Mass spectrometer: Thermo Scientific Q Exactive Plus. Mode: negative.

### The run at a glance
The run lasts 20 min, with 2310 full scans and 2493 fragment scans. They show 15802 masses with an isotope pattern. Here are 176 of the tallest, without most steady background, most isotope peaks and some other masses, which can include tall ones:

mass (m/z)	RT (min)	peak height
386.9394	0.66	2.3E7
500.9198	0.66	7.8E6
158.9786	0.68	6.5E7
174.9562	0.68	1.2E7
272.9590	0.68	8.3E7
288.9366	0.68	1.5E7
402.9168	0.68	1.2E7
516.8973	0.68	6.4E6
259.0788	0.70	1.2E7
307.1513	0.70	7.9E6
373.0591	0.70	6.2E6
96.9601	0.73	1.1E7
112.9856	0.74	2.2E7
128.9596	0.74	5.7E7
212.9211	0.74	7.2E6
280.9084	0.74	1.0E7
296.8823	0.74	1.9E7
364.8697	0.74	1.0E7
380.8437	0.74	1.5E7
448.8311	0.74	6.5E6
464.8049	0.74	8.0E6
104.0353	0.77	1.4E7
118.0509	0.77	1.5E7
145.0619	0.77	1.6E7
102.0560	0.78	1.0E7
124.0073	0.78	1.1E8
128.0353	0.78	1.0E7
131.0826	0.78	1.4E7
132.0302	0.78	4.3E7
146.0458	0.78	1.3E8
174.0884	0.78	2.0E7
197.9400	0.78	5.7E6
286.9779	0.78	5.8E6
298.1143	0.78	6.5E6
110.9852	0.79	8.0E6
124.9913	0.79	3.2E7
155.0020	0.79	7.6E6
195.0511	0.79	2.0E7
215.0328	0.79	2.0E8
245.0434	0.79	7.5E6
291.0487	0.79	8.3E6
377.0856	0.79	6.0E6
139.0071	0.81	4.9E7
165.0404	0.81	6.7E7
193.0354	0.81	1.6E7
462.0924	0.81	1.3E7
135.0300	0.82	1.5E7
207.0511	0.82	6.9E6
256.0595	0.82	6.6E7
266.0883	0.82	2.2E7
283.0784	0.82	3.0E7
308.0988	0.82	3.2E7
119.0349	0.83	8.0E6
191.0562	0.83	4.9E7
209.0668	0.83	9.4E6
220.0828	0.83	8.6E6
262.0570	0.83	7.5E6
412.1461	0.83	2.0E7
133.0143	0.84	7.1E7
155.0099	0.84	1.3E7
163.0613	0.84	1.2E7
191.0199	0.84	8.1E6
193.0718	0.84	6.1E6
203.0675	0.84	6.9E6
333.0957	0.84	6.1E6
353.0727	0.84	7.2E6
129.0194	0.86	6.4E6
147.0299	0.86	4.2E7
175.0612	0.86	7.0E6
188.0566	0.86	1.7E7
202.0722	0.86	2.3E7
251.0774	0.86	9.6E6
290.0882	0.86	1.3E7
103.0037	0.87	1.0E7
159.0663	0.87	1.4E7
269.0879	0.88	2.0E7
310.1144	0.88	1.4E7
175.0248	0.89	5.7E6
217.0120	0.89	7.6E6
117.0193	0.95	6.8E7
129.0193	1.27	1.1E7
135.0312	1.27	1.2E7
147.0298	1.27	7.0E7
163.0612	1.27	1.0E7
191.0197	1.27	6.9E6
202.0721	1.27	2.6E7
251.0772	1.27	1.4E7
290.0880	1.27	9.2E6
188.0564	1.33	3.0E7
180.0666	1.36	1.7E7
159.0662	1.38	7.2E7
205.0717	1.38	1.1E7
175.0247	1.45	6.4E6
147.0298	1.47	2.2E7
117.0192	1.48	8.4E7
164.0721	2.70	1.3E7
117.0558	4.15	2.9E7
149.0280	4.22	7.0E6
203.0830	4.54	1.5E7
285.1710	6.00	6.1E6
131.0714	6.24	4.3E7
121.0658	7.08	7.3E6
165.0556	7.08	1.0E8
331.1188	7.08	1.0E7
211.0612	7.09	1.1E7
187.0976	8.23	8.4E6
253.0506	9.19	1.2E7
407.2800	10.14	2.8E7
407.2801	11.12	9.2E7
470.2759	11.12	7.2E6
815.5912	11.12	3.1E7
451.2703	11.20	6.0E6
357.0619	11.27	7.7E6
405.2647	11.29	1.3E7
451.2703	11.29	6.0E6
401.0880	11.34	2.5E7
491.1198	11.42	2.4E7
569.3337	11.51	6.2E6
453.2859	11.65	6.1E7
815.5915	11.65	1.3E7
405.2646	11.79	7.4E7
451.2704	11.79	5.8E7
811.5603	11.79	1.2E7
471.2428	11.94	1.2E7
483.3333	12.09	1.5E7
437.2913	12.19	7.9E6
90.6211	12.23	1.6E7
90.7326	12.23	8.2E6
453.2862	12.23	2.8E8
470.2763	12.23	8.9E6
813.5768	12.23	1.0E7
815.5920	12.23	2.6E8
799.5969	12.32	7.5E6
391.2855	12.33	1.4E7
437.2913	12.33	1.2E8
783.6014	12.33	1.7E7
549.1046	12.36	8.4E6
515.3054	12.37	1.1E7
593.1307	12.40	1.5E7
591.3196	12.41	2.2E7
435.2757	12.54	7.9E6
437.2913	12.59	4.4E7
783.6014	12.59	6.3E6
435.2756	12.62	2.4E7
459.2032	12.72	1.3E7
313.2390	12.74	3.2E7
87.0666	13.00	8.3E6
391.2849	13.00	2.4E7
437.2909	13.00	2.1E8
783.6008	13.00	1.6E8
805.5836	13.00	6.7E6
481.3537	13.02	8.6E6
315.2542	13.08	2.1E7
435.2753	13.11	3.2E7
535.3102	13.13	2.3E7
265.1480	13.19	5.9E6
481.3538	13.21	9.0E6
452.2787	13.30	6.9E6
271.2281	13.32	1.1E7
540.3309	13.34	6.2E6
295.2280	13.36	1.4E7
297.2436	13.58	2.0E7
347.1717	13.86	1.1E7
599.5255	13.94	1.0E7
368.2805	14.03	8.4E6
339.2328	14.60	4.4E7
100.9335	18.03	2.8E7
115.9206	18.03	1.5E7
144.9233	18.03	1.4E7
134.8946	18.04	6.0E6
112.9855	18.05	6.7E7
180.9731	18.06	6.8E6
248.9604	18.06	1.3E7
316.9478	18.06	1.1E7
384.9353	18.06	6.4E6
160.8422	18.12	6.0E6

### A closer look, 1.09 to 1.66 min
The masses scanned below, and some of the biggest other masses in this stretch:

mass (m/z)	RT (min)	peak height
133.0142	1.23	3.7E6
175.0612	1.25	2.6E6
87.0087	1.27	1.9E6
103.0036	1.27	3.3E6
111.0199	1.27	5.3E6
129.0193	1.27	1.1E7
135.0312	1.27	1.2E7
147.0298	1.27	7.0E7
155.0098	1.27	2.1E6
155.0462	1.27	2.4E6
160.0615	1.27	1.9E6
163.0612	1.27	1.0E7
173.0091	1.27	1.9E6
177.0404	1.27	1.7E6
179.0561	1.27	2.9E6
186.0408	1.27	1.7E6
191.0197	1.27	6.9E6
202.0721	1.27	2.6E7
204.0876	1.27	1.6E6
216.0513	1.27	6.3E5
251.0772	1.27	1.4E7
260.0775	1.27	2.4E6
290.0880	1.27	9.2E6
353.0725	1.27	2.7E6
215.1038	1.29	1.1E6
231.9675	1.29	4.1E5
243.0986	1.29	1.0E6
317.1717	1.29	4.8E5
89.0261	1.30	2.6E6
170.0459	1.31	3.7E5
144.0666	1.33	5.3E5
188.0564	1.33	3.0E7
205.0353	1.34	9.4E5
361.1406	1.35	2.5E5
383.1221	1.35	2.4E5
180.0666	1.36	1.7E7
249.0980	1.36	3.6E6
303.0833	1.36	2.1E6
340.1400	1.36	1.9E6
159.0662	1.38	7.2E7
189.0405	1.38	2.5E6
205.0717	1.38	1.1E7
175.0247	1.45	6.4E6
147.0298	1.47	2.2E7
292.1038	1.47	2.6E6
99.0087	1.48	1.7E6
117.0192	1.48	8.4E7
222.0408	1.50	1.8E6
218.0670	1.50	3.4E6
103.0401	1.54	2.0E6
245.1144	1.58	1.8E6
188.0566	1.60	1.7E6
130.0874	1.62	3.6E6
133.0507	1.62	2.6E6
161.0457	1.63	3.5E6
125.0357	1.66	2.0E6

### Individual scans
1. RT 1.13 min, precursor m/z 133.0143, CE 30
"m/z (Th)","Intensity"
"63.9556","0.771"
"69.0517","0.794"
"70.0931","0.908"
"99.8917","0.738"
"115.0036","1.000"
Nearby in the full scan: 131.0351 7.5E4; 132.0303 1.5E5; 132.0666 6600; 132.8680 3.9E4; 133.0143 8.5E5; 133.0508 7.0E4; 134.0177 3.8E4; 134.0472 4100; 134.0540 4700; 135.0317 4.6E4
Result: Ion formula C4H5O5-; adduct and structure open. Much of the strong signal is not assigned to this ion.

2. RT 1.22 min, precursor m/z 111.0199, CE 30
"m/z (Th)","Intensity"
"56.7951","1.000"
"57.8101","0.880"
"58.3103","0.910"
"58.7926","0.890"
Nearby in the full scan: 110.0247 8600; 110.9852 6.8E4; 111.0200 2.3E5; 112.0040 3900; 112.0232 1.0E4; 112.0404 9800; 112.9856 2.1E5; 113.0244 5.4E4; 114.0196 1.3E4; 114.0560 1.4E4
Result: Ion formula C4H3N2O2-; adduct and structure open. Possibly formed in the source. Much of the strong signal is not assigned to this ion.

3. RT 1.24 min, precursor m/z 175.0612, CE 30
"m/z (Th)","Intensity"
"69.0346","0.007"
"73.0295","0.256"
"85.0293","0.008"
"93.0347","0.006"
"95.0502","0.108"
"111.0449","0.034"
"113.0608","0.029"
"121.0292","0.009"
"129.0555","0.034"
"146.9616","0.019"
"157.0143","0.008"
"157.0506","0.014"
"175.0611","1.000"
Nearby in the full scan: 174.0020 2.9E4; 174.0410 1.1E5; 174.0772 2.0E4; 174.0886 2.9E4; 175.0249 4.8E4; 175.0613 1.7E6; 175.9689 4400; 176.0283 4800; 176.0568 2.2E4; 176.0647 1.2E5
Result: Ion formula C7H11O5-; adduct and structure open. (p = 1.00).
Peaks:
  73.0295 C3H5O2- (loss of C4H6O3)
  95.0502 C6H7O- (loss of CH4O4)
  111.0449 C6H7O2- (loss of CH2O2 + H2O)
  113.0608 C6H9O2- (loss of CH2O3)
  129.0555 C6H9O3- (loss of CH2O2)
  157.0506 C7H9O4- (loss of H2O)
  175.0611 C7H11O5- precursor

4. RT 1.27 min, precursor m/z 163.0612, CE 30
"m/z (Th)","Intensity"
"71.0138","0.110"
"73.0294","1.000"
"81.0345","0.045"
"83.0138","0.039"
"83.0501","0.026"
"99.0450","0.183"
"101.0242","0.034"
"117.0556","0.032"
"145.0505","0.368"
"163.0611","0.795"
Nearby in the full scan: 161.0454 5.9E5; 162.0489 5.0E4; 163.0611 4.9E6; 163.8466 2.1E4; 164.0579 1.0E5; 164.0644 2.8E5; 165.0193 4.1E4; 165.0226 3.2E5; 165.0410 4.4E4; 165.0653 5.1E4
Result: Ion formula C6H11O5-; adduct and structure open. (p = 1.00).
Peaks:
  71.0138 C3H3O2- (loss of C3H8O3)
  73.0294 C3H5O2- (loss of C3H6O3)
  81.0345 C5H5O-
  99.0450 C5H7O2- (loss of CH2O2 + H2O)
  145.0505 C6H9O4- (loss of H2O)
  163.0611 C6H11O5- precursor

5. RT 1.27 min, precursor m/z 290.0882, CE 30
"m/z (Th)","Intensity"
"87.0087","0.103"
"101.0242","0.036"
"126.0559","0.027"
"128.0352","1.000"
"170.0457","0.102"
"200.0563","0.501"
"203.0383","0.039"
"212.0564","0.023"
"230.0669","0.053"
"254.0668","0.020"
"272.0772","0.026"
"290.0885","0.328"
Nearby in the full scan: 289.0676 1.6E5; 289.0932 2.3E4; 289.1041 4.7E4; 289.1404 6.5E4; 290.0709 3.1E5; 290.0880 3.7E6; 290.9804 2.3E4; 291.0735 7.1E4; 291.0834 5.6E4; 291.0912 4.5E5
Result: Likely formula C11H17NO8 ([M-H]-, ion C11H16NO8-). (p = 0.99).
Peaks:
  87.0087 C3H3O3-
  128.0352 C5H6NO3- (loss of C6H10O5)
  170.0457 C7H8NO4- (loss of C4H8O4)
  200.0563 C8H10NO5- (loss of C3H6O3)
  230.0669 C9H12NO6- (loss of C2H4O2)
  290.0885 C11H16NO8- precursor

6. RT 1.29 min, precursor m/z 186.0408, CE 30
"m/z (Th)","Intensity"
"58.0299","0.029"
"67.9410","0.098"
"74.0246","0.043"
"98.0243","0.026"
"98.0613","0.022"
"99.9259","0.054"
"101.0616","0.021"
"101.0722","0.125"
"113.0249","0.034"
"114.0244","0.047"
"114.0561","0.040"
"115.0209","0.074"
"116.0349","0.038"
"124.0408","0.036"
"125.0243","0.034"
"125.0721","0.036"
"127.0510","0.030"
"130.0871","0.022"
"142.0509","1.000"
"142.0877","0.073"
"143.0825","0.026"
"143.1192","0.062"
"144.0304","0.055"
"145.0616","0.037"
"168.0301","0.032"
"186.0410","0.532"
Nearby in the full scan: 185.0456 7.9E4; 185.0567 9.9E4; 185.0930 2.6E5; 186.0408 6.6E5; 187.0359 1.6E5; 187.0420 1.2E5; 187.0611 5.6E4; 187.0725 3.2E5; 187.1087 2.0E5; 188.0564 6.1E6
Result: Likely formula C7H9NO5 ([M-H]-, ion C7H8NO5-). (p = 0.88).
Peaks:
  74.0246 C2H4NO2- (loss of C5H4O3)
  114.0561 C5H8NO2- (loss of C2O3)
  142.0509 C6H8NO3- (loss of CO2)
  144.0304 C5H6NO4- (loss of C2H2O)
  186.0410 C7H8NO5- precursor
Possible structures for C7H9NO5 [M-H]- (probability):
  0.18 6-oxopiperidine-2,4-dicarboxylic acid, O=C1CC(C(=O)O)CC(C(=O)O)N1
  0.07 6-oxopiperidine-2,3-dicarboxylic acid, O=C1CCC(C(=O)O)C(C(=O)O)N1
  0.04 O=C(O)C(=O)C1CNC(C(=O)O)C1 (in silico)
  0.71 something else

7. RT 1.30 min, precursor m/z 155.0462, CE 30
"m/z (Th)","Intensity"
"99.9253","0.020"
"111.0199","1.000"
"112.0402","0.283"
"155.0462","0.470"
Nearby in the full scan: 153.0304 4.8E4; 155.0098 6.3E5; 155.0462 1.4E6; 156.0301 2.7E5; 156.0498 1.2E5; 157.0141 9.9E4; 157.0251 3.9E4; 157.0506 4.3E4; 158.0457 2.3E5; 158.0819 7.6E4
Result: Ion formula C6H7N2O3-; adduct and structure open. (p = 0.96).
Peaks:
  111.0199 C4H3N2O2- (loss of C2H4O)
  112.0402 C5H6NO2- (loss of HNCO)
  155.0462 C6H7N2O3- precursor

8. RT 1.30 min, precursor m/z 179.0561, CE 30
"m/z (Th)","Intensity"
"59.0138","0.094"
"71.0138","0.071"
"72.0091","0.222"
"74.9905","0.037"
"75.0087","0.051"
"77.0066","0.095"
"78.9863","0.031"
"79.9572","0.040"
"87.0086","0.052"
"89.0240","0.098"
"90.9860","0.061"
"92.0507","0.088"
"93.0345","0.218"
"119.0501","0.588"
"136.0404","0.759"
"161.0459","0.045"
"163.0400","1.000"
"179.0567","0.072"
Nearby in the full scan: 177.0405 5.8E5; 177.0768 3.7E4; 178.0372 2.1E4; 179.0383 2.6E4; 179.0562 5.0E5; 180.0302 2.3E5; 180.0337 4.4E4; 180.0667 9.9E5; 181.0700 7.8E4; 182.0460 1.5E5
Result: Tentative composition C6H11O6-. Much of the strong signal is not assigned to this ion.

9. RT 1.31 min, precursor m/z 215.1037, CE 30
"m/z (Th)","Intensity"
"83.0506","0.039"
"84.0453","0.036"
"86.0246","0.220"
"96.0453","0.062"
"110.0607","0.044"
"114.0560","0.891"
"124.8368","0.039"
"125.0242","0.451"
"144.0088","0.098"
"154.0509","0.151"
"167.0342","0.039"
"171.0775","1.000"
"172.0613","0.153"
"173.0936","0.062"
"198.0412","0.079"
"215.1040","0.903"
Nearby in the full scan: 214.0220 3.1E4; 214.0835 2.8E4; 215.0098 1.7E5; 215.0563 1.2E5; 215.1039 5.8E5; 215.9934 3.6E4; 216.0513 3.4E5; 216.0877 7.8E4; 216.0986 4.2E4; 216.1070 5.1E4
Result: Likely formula C9H16N2O4 ([M-H]-, ion C9H15N2O4-). (p = 0.95).
Peaks:
  86.0246 C3H4NO2- (loss of C6H11NO2)
  96.0453 C5H6NO- (loss of C4H9NO3)
  110.0607 C6H8NO- (loss of C3H7NO3)
  114.0560 C5H8NO2- (loss of C4H7NO2)
  125.0242 C6H5O3- (loss of C3H10N2O)
  154.0509 C7H8NO3- (loss of C2H7NO)
  171.0775 C7H11N2O3- (loss of C2H4O)
  172.0613 C7H10NO4- (loss of C2H5N)
  173.0936 C7H13N2O3- (loss of C2H2O)
  215.1040 C9H15N2O4- precursor
Possible structures for C9H16N2O4 [M-H]- (probability):
  0.22 H-thr-pro-oh, CC(O)C(N)C(=O)N1CCCC1C(=O)O
  0.10 prolylthreonine, CC(O)C(NC(=O)C1CCCN1)C(=O)O
  0.68 something else

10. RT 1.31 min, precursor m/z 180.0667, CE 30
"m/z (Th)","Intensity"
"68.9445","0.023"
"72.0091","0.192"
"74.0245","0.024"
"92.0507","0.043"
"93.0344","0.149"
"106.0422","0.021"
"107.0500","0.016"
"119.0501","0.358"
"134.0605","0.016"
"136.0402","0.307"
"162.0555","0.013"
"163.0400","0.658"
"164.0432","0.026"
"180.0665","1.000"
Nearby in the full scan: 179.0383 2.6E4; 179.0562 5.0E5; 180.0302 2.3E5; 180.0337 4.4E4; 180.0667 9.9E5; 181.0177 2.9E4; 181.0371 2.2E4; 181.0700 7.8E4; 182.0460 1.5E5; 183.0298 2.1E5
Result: [M-H]- of Tyrosine (C9H11NO3); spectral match. NC(Cc1ccc(O)cc1)C(=O)O.
Peaks:
  72.0091 C2H2NO2- (loss of C7H8O)
  74.0245 C2H4NO2- glycinate
  93.0344 C6H5O- from *c1ccc(O)cc1
  107.0500 C7H7O- from *Cc1ccc(O)cc1
  119.0501 C8H7O- (loss of CH3NO2)
  134.0605 C8H8NO- (loss of CH2O2)
  162.0555 C9H8NO2- (loss of H2O)
  163.0400 C9H7O3- (loss of NH3)
  180.0665 C9H10NO3- precursor

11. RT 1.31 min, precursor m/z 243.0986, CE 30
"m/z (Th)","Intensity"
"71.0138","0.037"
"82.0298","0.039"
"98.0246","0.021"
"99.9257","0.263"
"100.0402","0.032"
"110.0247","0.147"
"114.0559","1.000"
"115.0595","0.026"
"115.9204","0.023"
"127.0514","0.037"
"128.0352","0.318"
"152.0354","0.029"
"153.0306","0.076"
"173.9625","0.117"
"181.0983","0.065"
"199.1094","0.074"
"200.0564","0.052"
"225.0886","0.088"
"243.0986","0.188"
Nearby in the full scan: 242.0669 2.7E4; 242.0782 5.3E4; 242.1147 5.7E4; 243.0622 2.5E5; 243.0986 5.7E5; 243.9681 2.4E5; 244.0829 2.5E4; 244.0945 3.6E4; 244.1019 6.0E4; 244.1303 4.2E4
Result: Ion formula C10H15N2O5-; adduct and structure open. (p = 1.00).
Peaks:
  110.0247 C5H4NO2- (loss of C5H11NO3)
  114.0559 C5H8NO2- (loss of C5H7NO3)
  128.0352 C5H6NO3- (loss of C5H9NO2)
  153.0306 C6H5N2O3- (loss of C4H10O2)
  181.0983 C9H13N2O2- (loss of CH2O3)
  199.1094 C9H15N2O3- (loss of CO2)
  200.0564 C8H10NO5- (loss of C2H5N)
  225.0886 C10H13N2O4- (loss of H2O)
  243.0986 C10H15N2O5- precursor

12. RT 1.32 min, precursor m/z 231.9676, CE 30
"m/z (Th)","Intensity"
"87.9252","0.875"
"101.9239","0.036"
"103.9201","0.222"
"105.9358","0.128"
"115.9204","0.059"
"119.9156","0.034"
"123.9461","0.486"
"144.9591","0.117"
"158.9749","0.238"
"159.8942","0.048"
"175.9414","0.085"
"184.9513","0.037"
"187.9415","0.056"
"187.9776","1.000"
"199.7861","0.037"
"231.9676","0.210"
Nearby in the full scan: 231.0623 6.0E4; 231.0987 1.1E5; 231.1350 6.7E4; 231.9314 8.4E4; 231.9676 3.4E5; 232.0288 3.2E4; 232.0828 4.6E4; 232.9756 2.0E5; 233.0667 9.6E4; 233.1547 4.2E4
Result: Reads as inorganic or metal-containing ion. (p = 0.80)

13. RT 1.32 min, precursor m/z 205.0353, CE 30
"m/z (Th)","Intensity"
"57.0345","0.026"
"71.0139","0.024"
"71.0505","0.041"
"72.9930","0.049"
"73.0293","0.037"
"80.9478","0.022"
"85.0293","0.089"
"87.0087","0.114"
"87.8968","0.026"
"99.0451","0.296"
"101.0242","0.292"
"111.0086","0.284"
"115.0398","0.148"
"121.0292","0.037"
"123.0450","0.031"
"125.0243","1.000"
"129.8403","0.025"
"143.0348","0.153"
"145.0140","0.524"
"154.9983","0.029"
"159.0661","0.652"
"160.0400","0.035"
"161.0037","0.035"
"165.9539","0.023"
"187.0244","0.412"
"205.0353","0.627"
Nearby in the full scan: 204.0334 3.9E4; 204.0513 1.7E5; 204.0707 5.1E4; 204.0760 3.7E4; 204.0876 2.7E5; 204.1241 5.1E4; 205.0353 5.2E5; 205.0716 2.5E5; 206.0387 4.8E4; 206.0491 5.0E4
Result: Ion formula C7H9O7-; adduct and structure open. (p = 1.00). Class: Carboxylic acids and derivatives.
Peaks:
  71.0505 C4H7O- (loss of C3H2O6)
  72.9930 C2HO3- (loss of C5H8O4)
  85.0293 C4H5O2- (loss of C3H4O5)
  87.0087 C3H3O3- (loss of C4H6O4)
  99.0451 C5H7O2- (loss of C2H2O5)
  101.0242 C4H5O3- (loss of C3H4O4)
  111.0086 C5H3O3- (loss of C2H6O4)
  115.0398 C5H7O3- (loss of C2H2O4)
  125.0243 C6H5O3- (loss of CH4O4)
  143.0348 C6H7O4- (loss of CH2O3)
  145.0140 C5H5O5- (loss of C2H4O2)
  187.0244 C7H7O6- (loss of H2O)
  205.0353 C7H9O7- precursor

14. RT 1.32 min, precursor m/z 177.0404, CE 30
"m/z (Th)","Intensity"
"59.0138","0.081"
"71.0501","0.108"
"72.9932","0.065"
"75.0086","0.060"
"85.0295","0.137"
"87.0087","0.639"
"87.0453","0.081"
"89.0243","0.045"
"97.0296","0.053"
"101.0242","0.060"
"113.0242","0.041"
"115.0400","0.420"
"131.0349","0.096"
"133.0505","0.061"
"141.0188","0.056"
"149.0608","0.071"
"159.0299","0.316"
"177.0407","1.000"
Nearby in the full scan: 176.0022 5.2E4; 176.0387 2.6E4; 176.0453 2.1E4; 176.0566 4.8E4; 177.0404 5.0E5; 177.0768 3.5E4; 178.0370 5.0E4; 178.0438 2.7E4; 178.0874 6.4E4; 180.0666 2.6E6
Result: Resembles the [M-H]- spectrum of 3-Hydroxyglutaric acid (O=C(O)CC(O)CC(=O)O, m/z 147.0299); the precursor differs by +CH2O. Ion C6H9O6-, neutral C6H10O6. Treat the relationship as a lead only.
Peaks:
  59.0138 C2H3O2- (loss of C4H6O4)
  71.0501 C4H7O- (loss of C2H2O5)
  75.0086 C2H3O3- (loss of C4H6O3)
  85.0295 C4H5O2- (loss of C2H4O4)
  87.0087 C3H3O3- (loss of C3H6O3)
  87.0453 C4H7O2- (loss of C2H2O4)
  89.0243 C3H5O3- (loss of C3H4O3)
  101.0242 C4H5O3- (loss of C2H4O3)
  115.0400 C5H7O3- (loss of CH2O3)
  131.0349 C5H7O4- (loss of CH2O2)
  133.0505 C5H9O4- (loss of CO2)
  159.0299 C6H7O5- (loss of H2O)
  177.0407 C6H9O6- precursor

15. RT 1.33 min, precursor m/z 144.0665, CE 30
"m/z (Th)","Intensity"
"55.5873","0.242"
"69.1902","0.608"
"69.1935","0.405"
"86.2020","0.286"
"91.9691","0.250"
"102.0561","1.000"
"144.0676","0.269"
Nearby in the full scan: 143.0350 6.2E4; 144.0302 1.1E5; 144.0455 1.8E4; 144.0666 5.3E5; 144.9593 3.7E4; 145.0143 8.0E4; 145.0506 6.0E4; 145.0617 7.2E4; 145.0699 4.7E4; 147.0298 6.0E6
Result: Ion formula C6H10NO3-; adduct and structure open. This scan alone may not settle the call. Much of the strong signal is not assigned to this ion.

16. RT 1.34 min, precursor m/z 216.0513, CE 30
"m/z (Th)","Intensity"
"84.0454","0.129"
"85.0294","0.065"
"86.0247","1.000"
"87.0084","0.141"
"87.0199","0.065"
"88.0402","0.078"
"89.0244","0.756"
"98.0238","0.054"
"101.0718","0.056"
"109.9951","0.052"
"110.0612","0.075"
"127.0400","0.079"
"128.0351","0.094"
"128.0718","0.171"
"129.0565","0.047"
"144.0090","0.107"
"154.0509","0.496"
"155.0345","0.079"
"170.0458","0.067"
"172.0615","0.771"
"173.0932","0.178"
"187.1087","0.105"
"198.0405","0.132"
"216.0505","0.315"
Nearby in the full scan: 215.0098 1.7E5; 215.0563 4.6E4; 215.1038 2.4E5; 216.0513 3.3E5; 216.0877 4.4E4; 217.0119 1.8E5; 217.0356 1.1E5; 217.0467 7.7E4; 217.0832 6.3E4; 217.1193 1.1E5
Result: Ion formula C8H10NO6-; adduct and structure open. (p = 1.00). Class: Carboxylic acids and derivatives.
Peaks:
  84.0454 C4H6NO- (loss of C4H4O5)
  85.0294 C4H5O2- (loss of C4H5NO4)
  86.0247 C3H4NO2- (loss of C5H6O4)
  87.0084 C3H3O3- (loss of C5H7NO3)
  88.0402 C3H6NO2- (loss of C5H4O4)
  89.0244 C3H5O3- (loss of C5H5NO3)
  98.0238 C4H4NO2- (loss of C4H6O4)
  110.0612 C6H8NO- (loss of C2H2O5)
  127.0400 C6H7O3- (loss of C2H3NO3)
  128.0351 C5H6NO3- (loss of C3H4O3)
  128.0718 C6H10NO2- (loss of C2O4)
  129.0565 C6H9O3- (loss of C2HNO3)
  154.0509 C7H8NO3- (loss of CH2O3)
  155.0345 C7H7O4- (loss of CH3NO2)
  170.0458 C7H8NO4- (loss of CH2O2)
  172.0615 C7H10NO4- (loss of CO2)
  198.0405 C8H8NO5- (loss of H2O)
  216.0505 C8H10NO6- precursor

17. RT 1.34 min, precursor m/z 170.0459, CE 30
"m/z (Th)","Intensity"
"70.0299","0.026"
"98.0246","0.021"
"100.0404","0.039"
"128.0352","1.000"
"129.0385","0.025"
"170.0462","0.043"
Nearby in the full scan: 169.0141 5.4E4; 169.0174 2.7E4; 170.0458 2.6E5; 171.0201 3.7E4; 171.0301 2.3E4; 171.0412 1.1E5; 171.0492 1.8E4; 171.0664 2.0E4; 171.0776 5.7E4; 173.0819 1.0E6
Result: Ion formula C7H8NO4-; adduct and structure open. Possibly formed in the source. (p = 1.00).
Peaks:
  128.0352 C5H6NO3- (loss of C2H2O)
  170.0462 C7H8NO4- precursor

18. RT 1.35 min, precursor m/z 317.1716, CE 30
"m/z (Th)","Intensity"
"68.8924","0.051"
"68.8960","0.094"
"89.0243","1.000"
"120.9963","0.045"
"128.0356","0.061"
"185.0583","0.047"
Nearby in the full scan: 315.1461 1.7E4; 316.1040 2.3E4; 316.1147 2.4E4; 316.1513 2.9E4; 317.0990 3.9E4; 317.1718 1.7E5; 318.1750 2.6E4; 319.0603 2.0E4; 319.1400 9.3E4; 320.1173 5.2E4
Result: Tentative composition C14H25N2O6-. (p = 0.68).
Peaks:
  89.0243 C3H5O3-
  128.0356 C5H6NO3- (loss of C9H19NO3)

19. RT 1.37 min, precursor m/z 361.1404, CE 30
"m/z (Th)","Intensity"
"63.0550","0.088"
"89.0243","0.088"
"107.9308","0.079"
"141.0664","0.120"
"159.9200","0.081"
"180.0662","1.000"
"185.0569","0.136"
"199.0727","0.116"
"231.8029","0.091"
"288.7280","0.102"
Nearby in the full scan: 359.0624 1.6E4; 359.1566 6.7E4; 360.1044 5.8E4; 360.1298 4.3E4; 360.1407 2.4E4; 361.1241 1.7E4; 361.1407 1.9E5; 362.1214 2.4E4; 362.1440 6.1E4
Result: Comes out with scan 10, and the two masses fit one molecule, C9H11NO3, as [M-H]- there and [2M-H]- here. That would make the ion C18H21N2O6-.
Peaks:
  89.0243 C3H5O3-
  141.0664 C6H9N2O2-
  180.0662 C9H10NO3- (loss of C9H11NO3)
  185.0569 C7H9N2O4- (loss of C11H12O2)
  199.0727 C8H11N2O4- (loss of C10H10O2)

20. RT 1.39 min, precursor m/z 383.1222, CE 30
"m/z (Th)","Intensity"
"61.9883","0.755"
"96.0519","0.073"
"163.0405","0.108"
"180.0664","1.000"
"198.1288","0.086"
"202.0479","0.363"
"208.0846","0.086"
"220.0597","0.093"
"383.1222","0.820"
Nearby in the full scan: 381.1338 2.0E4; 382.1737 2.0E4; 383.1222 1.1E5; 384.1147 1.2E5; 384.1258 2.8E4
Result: Elutes with scan 10, and the two masses fit one molecule, C9H11NO3, as [M-H]- there and [2M+Na-2H]- here. So this ion is probably C18H20N2NaO6-.
Peaks:
  163.0405 C9H7O3-
  180.0664 C9H10NO3-
  198.1288 C14H16N- (loss of C4H4NNaO6)
  202.0479 C9H9NNaO3- (loss of C9H11NO3)
  220.0597 C9H11NNaO4- (loss of C9H9NO2)
  383.1222 C18H20N2NaO6- precursor

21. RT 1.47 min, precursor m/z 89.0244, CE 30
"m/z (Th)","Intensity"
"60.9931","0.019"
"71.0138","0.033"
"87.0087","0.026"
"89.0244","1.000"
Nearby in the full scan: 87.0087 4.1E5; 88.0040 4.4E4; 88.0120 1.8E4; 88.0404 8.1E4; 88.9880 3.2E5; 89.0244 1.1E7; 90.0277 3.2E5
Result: Tentatively Lactic acid, CC(O)C(=O)O or a related isomer (C3H6O3, [M-H]-). (p = 0.53).
Peaks:
  60.9931 CHO3- (loss of C2H4)
  71.0138 C3H3O2- (loss of H2O)
  89.0244 C3H5O3- precursor
Possible structures for C3H6O3 [M-H]- (probability):
  0.22 Lactic acid, CC(O)C(=O)O
  0.06 Dihydroxyacetone, O=C(CO)CO
  0.72 something else

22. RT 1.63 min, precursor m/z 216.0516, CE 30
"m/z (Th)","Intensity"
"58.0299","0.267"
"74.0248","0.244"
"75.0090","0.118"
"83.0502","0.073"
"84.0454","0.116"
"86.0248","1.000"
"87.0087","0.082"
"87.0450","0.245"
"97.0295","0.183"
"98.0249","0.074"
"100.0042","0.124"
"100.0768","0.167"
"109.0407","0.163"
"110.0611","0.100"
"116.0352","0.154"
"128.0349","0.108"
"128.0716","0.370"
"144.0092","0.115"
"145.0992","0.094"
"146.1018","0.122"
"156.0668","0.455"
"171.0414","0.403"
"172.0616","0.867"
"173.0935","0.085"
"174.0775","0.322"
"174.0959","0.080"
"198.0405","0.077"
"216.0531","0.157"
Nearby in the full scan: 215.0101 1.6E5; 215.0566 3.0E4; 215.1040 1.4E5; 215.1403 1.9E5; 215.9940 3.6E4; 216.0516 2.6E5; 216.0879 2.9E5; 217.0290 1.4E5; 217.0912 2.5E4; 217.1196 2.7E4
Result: Ion formula C8H10NO6-; adduct and structure open. (p = 0.99).
Peaks:
  58.0299 C2H4NO- (loss of C6H6O5)
  74.0248 C2H4NO2- (loss of C6H6O4)
  75.0090 C2H3O3- (loss of C6H7NO3)
  83.0502 C5H7O- (loss of C3H3NO5)
  84.0454 C4H6NO- (loss of C4H4O5)
  86.0248 C3H4NO2- (loss of C5H6O4)
  87.0087 C3H3O3- (loss of C5H7NO3)
  87.0450 C4H7O2- (loss of C4H3NO4)
  97.0295 C5H5O2- (loss of C3H5NO4)
  98.0249 C4H4NO2- (loss of C4H6O4)
  100.0042 C3H2NO3- (loss of C5H8O3)
  100.0768 C5H10NO- (loss of C3O5)
  110.0611 C6H8NO- (loss of C2H2O5)
  116.0352 C4H6NO3- (loss of C4H4O3)
  128.0349 C5H6NO3- (loss of C3H4O3)
  128.0716 C6H10NO2- (loss of C2O4)
  172.0616 C7H10NO4- (loss of CO2)
  198.0405 C8H8NO5- (loss of H2O)
  216.0531 C8H10NO6- precursor

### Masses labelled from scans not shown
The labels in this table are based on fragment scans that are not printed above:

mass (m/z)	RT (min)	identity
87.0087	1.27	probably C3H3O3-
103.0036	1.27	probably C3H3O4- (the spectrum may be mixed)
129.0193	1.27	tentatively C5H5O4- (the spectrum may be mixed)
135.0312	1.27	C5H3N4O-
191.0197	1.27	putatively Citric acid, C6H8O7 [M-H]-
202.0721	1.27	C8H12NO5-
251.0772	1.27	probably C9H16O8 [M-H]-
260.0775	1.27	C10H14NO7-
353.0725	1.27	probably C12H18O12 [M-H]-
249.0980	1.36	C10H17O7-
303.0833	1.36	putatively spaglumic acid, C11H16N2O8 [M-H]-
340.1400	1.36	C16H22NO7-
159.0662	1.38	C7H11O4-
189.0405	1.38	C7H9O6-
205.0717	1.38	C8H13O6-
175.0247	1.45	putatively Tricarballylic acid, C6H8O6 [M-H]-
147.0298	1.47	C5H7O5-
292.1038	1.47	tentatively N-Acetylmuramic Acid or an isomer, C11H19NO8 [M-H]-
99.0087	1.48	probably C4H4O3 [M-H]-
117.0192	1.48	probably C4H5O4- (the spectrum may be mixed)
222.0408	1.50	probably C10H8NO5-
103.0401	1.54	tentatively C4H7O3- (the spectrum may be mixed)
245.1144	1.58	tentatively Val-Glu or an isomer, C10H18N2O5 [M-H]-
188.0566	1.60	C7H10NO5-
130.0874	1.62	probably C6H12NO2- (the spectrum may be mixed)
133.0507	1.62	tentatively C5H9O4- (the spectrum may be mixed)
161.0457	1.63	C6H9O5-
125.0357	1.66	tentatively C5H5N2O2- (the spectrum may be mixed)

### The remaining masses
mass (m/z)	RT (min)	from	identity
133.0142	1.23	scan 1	probably C4H5O5- (the spectrum may be mixed)
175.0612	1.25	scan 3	C7H11O5-
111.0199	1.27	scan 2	probably C4H3N2O2- (the spectrum may be mixed)
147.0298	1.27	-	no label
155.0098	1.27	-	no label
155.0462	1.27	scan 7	C6H7N2O3-
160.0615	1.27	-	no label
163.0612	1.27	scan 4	C6H11O5-
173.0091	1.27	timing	probably [M-H-H2O]- of the molecule that gives 191.0197 (putatively Citric acid)
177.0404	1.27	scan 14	probably C6H10O6 [M-H]-
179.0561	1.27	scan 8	tentatively C6H11O6- (the spectrum may be mixed)
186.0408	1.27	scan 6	probably C7H9NO5 [M-H]-
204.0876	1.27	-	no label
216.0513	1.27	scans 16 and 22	C8H10NO6-
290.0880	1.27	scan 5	probably C11H17NO8 [M-H]-
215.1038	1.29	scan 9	probably C9H16N2O4 [M-H]-
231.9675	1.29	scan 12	probably an inorganic or metal-containing ion
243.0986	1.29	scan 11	C10H15N2O5-
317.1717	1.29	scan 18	tentatively C14H25N2O6-
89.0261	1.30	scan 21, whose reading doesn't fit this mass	no label
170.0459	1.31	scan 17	C7H8NO4-
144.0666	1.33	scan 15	probably C6H10NO3- (the spectrum may be mixed)
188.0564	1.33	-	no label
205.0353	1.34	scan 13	C7H9O7-
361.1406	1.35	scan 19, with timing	probably [2M-H]- of the molecule that gives 180.0666 (putatively Tyrosine)
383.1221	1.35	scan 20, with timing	probably [2M+Na-2H]- of the molecule that gives 180.0666 (putatively Tyrosine)
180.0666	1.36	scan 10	putatively Tyrosine, C9H11NO3 [M-H]-
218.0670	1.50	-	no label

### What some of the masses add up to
- At 1.27 min, 2 masses probably come from one molecule, putatively Citric acid (C6H8O7): 191.0197 [M-H]- and 173.0091 [M-H-H2O]-.
- At 1.36 min, 3 masses probably come from one molecule, putatively Tyrosine (C9H11NO3): 180.0666 [M-H]-, 361.1406 [2M-H]- and 383.1221 [2M+Na-2H]-.